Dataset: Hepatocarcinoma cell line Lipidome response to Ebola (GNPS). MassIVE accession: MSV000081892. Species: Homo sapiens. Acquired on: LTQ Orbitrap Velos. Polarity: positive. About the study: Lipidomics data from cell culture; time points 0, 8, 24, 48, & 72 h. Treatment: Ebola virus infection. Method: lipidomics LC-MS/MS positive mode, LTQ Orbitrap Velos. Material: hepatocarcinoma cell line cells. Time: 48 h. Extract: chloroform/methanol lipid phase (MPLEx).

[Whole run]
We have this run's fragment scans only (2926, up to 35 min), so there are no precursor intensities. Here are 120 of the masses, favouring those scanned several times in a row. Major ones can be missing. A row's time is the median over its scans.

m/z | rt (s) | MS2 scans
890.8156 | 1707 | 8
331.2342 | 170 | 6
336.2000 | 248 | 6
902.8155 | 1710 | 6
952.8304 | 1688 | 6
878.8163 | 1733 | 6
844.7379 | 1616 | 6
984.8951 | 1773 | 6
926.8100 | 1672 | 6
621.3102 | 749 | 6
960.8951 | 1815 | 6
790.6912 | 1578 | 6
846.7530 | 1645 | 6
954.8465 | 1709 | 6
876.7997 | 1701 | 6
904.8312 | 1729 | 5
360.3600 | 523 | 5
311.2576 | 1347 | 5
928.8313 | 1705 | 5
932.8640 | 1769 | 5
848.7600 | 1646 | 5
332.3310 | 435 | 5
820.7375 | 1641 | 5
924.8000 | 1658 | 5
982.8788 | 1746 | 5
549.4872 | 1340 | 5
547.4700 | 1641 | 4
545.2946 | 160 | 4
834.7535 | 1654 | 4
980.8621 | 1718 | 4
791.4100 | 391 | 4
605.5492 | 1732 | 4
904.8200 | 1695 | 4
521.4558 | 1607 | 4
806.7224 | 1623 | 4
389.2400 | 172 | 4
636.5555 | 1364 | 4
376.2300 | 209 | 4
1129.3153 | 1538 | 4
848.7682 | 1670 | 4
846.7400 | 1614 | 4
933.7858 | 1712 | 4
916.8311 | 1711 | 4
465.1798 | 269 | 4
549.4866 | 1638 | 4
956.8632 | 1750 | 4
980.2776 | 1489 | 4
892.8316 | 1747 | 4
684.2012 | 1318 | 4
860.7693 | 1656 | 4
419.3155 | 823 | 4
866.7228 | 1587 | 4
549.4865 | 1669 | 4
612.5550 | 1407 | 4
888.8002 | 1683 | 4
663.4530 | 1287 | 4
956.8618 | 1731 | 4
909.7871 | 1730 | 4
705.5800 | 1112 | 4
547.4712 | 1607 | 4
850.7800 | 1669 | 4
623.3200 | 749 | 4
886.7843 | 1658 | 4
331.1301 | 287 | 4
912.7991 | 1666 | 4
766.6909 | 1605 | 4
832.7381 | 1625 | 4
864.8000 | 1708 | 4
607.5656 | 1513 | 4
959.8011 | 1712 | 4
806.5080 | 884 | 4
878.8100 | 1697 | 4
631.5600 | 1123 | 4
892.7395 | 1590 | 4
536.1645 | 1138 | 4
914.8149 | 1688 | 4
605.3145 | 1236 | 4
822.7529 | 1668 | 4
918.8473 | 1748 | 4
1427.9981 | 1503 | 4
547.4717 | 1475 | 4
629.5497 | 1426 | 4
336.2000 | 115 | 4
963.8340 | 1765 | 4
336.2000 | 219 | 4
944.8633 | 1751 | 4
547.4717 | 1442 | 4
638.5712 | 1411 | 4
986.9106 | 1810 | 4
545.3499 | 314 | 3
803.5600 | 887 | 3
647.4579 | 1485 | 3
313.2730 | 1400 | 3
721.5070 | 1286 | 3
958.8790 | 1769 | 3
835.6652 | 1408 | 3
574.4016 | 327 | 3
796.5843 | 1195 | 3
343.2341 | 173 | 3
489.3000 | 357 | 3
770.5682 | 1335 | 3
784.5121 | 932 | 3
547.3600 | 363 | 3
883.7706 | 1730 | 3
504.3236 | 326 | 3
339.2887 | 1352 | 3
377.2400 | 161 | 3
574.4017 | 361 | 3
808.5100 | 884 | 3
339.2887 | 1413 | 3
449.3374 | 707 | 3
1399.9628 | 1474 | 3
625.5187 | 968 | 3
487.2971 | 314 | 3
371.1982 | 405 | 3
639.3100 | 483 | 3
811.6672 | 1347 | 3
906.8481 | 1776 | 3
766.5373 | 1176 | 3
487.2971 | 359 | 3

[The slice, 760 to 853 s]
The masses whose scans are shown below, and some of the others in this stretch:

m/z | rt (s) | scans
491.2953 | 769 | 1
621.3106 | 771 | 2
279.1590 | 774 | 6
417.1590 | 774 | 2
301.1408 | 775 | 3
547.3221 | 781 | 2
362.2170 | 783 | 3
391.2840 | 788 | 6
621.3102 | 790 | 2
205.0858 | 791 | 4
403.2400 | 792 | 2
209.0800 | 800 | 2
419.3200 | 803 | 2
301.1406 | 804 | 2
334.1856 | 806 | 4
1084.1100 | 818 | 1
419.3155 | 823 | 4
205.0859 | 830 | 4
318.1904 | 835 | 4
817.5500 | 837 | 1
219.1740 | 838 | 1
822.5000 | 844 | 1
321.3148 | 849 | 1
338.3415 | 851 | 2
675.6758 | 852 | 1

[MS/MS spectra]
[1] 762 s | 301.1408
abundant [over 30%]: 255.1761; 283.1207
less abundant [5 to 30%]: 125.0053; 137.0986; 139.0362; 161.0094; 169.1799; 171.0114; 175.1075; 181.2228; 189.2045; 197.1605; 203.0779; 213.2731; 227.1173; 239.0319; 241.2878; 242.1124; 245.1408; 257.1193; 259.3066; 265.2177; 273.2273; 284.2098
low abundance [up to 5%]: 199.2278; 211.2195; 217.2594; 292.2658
The ion is C16H22NaO4+. This ion alone may not settle the call. Much of the strong signal is not assigned to this ion.

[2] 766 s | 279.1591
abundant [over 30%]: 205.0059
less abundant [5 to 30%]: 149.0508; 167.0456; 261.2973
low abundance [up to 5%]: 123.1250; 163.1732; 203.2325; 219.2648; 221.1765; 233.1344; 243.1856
The ion is C16H23O4+. A better scan would help confirm this. Much of the strong signal is not assigned to this ion.

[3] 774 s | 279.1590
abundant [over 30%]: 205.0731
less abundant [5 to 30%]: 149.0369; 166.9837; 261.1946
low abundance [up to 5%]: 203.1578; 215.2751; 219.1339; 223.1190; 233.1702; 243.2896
The ion is C16H23O4+. A better scan would help confirm this. Much of the strong signal is not assigned to this ion.

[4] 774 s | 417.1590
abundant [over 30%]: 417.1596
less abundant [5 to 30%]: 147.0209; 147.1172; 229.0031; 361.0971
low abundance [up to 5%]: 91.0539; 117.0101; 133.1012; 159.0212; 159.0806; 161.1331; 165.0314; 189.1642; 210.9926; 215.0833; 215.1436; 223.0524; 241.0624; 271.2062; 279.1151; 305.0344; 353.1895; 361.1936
[M+H]+ of C19H30O6P2; best candidate, uncertain: CC(C)(C)c1ccc(OP2OCC3(COP(O)OC3)CO2)c(C(C)(C)C)c1. Confidence 0.58.
Assigned peaks: 91.0539 = C7H7+; 147.0209 = C5H8O3P+; 147.1172 = C11H15+; 159.0212 = C6H8O3P+; 159.0806 = C11H11O+; 161.1331 = C12H17+; 189.1642 = C14H21+; 210.9926 = C5H9O5P2+; 215.0833 = C10H16O3P+; 215.1436 = C15H19O+; 223.0524 = C11H12O3P+; 229.0031 = C5H11O6P2+; 279.1151 = C15H20O3P+; 305.0344 = C11H15O6P2+; 361.0971 = C15H23O6P2+ (loss of C4H8); 417.1596 = C19H31O6P2+ precursor
Candidates for C19H30O6P2 [M+H]+, with the chance of each: CC(C)(C)c1ccc(OP2OCC3(COP(O)OC3)CO2)c(C(C)(C)C)c1 (58%); none of these (42%)

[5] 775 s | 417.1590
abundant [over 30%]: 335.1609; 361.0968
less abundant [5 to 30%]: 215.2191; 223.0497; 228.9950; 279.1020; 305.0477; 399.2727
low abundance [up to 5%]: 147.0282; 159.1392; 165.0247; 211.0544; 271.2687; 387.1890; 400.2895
[M+H]+ of C19H30O6P2; best candidate, uncertain: CC(C)(C)c1ccc(OP2OCC3(COP(O)OC3)CO2)c(C(C)(C)C)c1. A better scan would help confirm this. Confidence 0.53.
Assigned peaks: 223.0497 = C4H17O6P2+; 279.1020 = C18H15O3+; 361.0968 = C15H23O6P2+ (loss of C4H8)
Candidates for C19H30O6P2 [M+H]+, with the chance of each: CC(C)(C)c1ccc(OP2OCC3(COP(O)OC3)CO2)c(C(C)(C)C)c1 (53%); none of these (47%)

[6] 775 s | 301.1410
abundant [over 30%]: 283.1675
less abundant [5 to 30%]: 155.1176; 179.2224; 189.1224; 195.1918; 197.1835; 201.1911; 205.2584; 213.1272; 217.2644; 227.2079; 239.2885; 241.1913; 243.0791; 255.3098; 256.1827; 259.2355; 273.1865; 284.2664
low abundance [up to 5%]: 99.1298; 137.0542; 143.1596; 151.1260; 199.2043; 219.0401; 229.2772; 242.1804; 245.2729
The ion is C16H22NaO4+. This ion alone may not settle the call. Much of the strong signal is not assigned to this ion.

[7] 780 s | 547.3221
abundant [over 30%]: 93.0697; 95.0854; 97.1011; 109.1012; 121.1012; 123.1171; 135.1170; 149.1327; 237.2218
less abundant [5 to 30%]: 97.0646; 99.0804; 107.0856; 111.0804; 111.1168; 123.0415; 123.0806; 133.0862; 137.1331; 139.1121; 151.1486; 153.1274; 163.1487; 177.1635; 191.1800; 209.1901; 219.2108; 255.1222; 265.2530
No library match. No formula scored well. Fragments with one fitting formula: 163.1487 C12H19+, 153.1274 C10H17O+, 151.1486 C11H19+, 149.1327 C11H17+, 139.1121 C9H15O+, 137.1331 C10H17+, 135.1170 C10H15+, 133.0862 C6H13O3+, 123.1171 C9H15+, 123.0806 C8H11O+, 121.1012 C9H13+, 111.1168 C8H15+, 111.0804 C7H11O+, 109.1012 C8H13+, 107.0856 C8H11+, 99.0804 C6H11O+, 97.1011 C7H13+, 97.0646 C6H9O+, 95.0854 C7H11+, 93.0697 C7H9+.

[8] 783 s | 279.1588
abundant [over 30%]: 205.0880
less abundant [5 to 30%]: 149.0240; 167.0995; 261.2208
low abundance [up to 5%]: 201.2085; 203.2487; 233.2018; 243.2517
The ion is C16H23O4+. Much of the strong signal is not assigned to this ion.

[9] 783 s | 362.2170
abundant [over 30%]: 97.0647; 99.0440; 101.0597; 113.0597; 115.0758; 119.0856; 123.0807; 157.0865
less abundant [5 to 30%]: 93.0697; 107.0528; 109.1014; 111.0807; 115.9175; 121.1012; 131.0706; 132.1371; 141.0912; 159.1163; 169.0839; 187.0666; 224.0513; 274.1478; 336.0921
Ion C17H32NO7+, likely [M+NH4]+ of C17H28O7; structure open. Confidence 0.77.
Assigned peaks: 93.0697 = C7H9+; 97.0647 = C6H9O+; 99.0440 = C5H7O2+; 101.0597 = C5H9O2+; 109.1014 = C8H13+; 111.0807 = C7H11O+; 113.0597 = C6H9O2+; 115.0758 = C6H11O2+; 119.0856 = C9H11+; 121.1012 = C9H13+; 123.0807 = C8H11O+; 131.0706 = C6H11O3+; 141.0912 = C8H13O2+; 157.0865 = C8H13O3+; 159.1163 = C12H15+

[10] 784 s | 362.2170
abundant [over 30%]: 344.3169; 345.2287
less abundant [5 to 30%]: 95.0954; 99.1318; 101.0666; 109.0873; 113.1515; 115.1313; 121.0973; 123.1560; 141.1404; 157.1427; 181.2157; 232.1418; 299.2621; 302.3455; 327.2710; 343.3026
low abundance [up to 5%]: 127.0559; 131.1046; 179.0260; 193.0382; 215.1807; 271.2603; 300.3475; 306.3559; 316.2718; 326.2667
The ion is C17H32NO7+. A better scan would help confirm this. Much of the strong signal is not assigned to this ion.

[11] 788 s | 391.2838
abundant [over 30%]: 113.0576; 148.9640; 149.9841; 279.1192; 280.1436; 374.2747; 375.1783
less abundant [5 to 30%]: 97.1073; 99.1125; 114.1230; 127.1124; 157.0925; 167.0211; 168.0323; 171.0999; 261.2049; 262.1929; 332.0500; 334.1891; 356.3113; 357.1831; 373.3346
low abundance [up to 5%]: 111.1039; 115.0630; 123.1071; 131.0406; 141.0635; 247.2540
Tentative composition C24H39O4+. Much of the strong signal is not assigned to this ion.

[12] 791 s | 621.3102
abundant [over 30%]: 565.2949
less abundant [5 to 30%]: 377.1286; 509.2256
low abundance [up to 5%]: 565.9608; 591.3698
The ion is C33H51O7P2+. A better scan would help confirm this. Much of the strong signal is not assigned to this ion.

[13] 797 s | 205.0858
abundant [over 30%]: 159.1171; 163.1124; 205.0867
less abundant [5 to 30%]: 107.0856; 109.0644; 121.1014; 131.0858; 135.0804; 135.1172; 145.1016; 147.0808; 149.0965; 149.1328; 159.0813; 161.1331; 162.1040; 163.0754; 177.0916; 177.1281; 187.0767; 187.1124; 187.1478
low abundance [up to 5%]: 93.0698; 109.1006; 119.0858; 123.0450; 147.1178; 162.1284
Tentative composition C12H13O3+. A better scan would help confirm this.

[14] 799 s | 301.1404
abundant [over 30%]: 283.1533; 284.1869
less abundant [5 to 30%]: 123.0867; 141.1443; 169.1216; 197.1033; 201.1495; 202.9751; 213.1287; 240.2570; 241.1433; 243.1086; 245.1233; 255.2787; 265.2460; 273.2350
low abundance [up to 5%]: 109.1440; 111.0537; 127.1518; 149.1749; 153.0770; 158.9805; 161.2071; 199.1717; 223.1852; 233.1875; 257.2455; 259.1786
Tentative composition C16H22NaO4+. Much of the strong signal is not assigned to this ion.

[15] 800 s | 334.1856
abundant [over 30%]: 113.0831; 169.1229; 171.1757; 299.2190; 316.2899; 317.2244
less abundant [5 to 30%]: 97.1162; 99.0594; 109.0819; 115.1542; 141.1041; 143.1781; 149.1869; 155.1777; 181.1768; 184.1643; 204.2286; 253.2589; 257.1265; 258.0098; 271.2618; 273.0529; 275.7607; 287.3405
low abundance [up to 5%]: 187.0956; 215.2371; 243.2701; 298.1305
The ion is C15H28NO7+. A better scan would help confirm this. Much of the strong signal is not assigned to this ion.

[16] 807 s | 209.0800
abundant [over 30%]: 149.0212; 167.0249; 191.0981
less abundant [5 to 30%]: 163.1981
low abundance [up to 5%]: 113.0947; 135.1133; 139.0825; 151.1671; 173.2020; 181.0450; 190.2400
Tentative composition C11H13O4+. A better scan would help confirm this. Much of the strong signal is not assigned to this ion.

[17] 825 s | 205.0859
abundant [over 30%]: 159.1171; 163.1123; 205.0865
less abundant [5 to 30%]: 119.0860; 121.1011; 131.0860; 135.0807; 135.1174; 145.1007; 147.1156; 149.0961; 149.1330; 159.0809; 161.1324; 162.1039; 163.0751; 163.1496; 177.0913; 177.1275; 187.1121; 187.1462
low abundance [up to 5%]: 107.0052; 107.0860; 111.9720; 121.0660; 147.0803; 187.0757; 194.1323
Tentative composition C12H13O3+. A better scan would help confirm this.

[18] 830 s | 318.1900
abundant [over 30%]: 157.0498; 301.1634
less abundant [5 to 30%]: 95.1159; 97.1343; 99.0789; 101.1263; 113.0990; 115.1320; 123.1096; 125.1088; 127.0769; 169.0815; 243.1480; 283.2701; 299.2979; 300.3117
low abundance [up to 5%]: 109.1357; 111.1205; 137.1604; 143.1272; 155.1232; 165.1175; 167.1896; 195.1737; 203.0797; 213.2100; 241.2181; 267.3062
The ion is C15H28NO6+. A better scan would help confirm this.

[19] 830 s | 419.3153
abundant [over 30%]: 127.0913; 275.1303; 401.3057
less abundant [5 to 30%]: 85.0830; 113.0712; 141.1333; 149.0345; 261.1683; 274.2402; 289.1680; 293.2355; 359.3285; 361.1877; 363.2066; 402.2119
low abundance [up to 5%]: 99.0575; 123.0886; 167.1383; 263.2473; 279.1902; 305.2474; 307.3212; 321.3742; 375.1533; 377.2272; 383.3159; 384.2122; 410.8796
The ion is C26H43O4+. A better scan would help confirm this. Much of the strong signal is not assigned to this ion.

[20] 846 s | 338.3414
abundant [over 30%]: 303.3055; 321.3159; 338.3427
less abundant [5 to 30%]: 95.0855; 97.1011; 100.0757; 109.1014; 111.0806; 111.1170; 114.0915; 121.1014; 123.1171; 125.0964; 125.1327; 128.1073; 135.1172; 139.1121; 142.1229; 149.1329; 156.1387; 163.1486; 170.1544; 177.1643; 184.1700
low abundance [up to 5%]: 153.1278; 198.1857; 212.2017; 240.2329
Lipid FA 22:1 amide (C22H43NO, [M+H]+), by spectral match.
Assigned peaks: 97.1011 = C7H13+; 109.1014 = C8H13+; 111.1170 = C8H15+; 114.0915 = C6H12NO+; 121.1014 = C9H13+; 123.1171 = C9H15+; 125.1327 = C9H17+; 128.1073 = C7H14NO+; 135.1172 = C10H15+; 139.1121 = C9H15O+; 142.1229 = C8H16NO+; 149.1329 = C11H17+; 153.1278 = C10H17O+; 156.1387 = C9H18NO+; 163.1486 = C12H19+; 170.1544 = C10H20NO+; 177.1643 = C13H21+; 184.1700 = C11H22NO+; 198.1857 = C12H24NO+; 212.2017 = C13H26NO+; 240.2329 = C15H30NO+ (loss of C7H14); 303.3055 = C22H39+ (loss of H2O + NH3); 321.3159 = C22H41O+ (loss of NH3); 338.3427 = C22H44NO+ precursor

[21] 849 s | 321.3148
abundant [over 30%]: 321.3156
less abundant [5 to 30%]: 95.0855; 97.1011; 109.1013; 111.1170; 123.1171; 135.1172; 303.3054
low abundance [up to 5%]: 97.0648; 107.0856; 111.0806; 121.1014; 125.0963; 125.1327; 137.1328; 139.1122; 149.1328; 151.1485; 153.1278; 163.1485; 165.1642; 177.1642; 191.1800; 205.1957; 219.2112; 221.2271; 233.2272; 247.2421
Appears at about the same time as scan 20, and together they fit one molecule, C22H43NO, as [M+H]+ there and [M+H-NH3]+ here. That would make the ion C22H41O+.
Assigned peaks: 95.0855 = C7H11+; 97.0648 = C6H9O+; 97.1011 = C7H13+; 107.0856 = C8H11+; 109.1013 = C8H13+; 111.0806 = C7H11O+; 111.1170 = C8H15+; 121.1014 = C9H13+; 123.1171 = C9H15+; 125.0963 = C8H13O+; 125.1327 = C9H17+; 135.1172 = C10H15+; 137.1328 = C10H17+; 139.1122 = C9H15O+; 149.1328 = C11H17+; 151.1485 = C11H19+; 153.1278 = C10H17O+; 163.1485 = C12H19+; 165.1642 = C12H21+; 177.1642 = C13H21+; 191.1800 = C14H23+; 205.1957 = C15H25+; 219.2112 = C16H27+; 221.2271 = C16H29+; 233.2272 = C17H29+ (loss of C5H12O); 247.2421 = C18H31+ (loss of C4H10O); 303.3054 = C22H39+ (loss of H2O); 321.3156 = C22H41O+ precursor

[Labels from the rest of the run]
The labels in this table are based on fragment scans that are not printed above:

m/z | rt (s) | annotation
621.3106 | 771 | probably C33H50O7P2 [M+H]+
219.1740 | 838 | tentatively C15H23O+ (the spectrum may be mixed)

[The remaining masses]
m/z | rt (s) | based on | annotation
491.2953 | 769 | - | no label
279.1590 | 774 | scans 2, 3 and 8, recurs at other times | probably C16H23O4+ (the spectrum may be mixed) (perhaps background, or a peak's tail)
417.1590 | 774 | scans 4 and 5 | tentatively CC(C)(C)c1ccc(OP2OCC3(COP(O)OC3)CO2)c(C(C)(C)C)c1, C19H30O6P2 [M+H]+, usually a lab contaminant
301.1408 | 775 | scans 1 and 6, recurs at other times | probably C16H22NaO4+ (the spectrum may be mixed) (perhaps background, or a peak's tail)
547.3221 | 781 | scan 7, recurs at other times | no label (perhaps background, or a peak's tail)
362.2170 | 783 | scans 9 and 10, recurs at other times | probably C17H28O7 [M+NH4]+ (perhaps background, or a peak's tail)
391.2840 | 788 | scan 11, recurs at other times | tentatively C24H39O4+ (the spectrum may be mixed) (perhaps background, or a peak's tail)
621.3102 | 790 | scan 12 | probably C33H51O7P2+ (the spectrum may be mixed)
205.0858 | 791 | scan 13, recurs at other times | tentatively C12H13O3+ (perhaps background, or a peak's tail)
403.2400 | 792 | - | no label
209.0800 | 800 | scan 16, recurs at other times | tentatively C11H13O4+ (the spectrum may be mixed) (perhaps background, or a peak's tail)
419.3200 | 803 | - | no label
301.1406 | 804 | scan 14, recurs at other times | tentatively C16H22NaO4+ (the spectrum may be mixed) (perhaps background, or a peak's tail)
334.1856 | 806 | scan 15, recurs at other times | probably C15H28NO7+ (the spectrum may be mixed) (perhaps background, or a peak's tail)
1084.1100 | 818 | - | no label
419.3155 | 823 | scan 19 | probably C26H43O4+ (the spectrum may be mixed)
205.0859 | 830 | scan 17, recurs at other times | tentatively C12H13O3+ (perhaps background, or a peak's tail)
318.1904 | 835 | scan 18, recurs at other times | probably C15H28NO6+ (perhaps background, or a peak's tail)
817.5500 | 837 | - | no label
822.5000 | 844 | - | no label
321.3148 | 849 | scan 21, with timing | probably [M+H-NH3]+ of the molecule that gives 338.3415 (putatively FA 22:1 amide), usually a lab contaminant
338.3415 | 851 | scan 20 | putatively FA 22:1 amide, C22H43NO [M+H]+, usually a lab contaminant
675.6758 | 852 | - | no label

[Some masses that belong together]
- At 851 s, 2 masses probably come from one molecule, putatively FA 22:1 amide (C22H43NO), usually a lab contaminant: 338.3415 [M+H]+ and 321.3148 [M+H-NH3]+.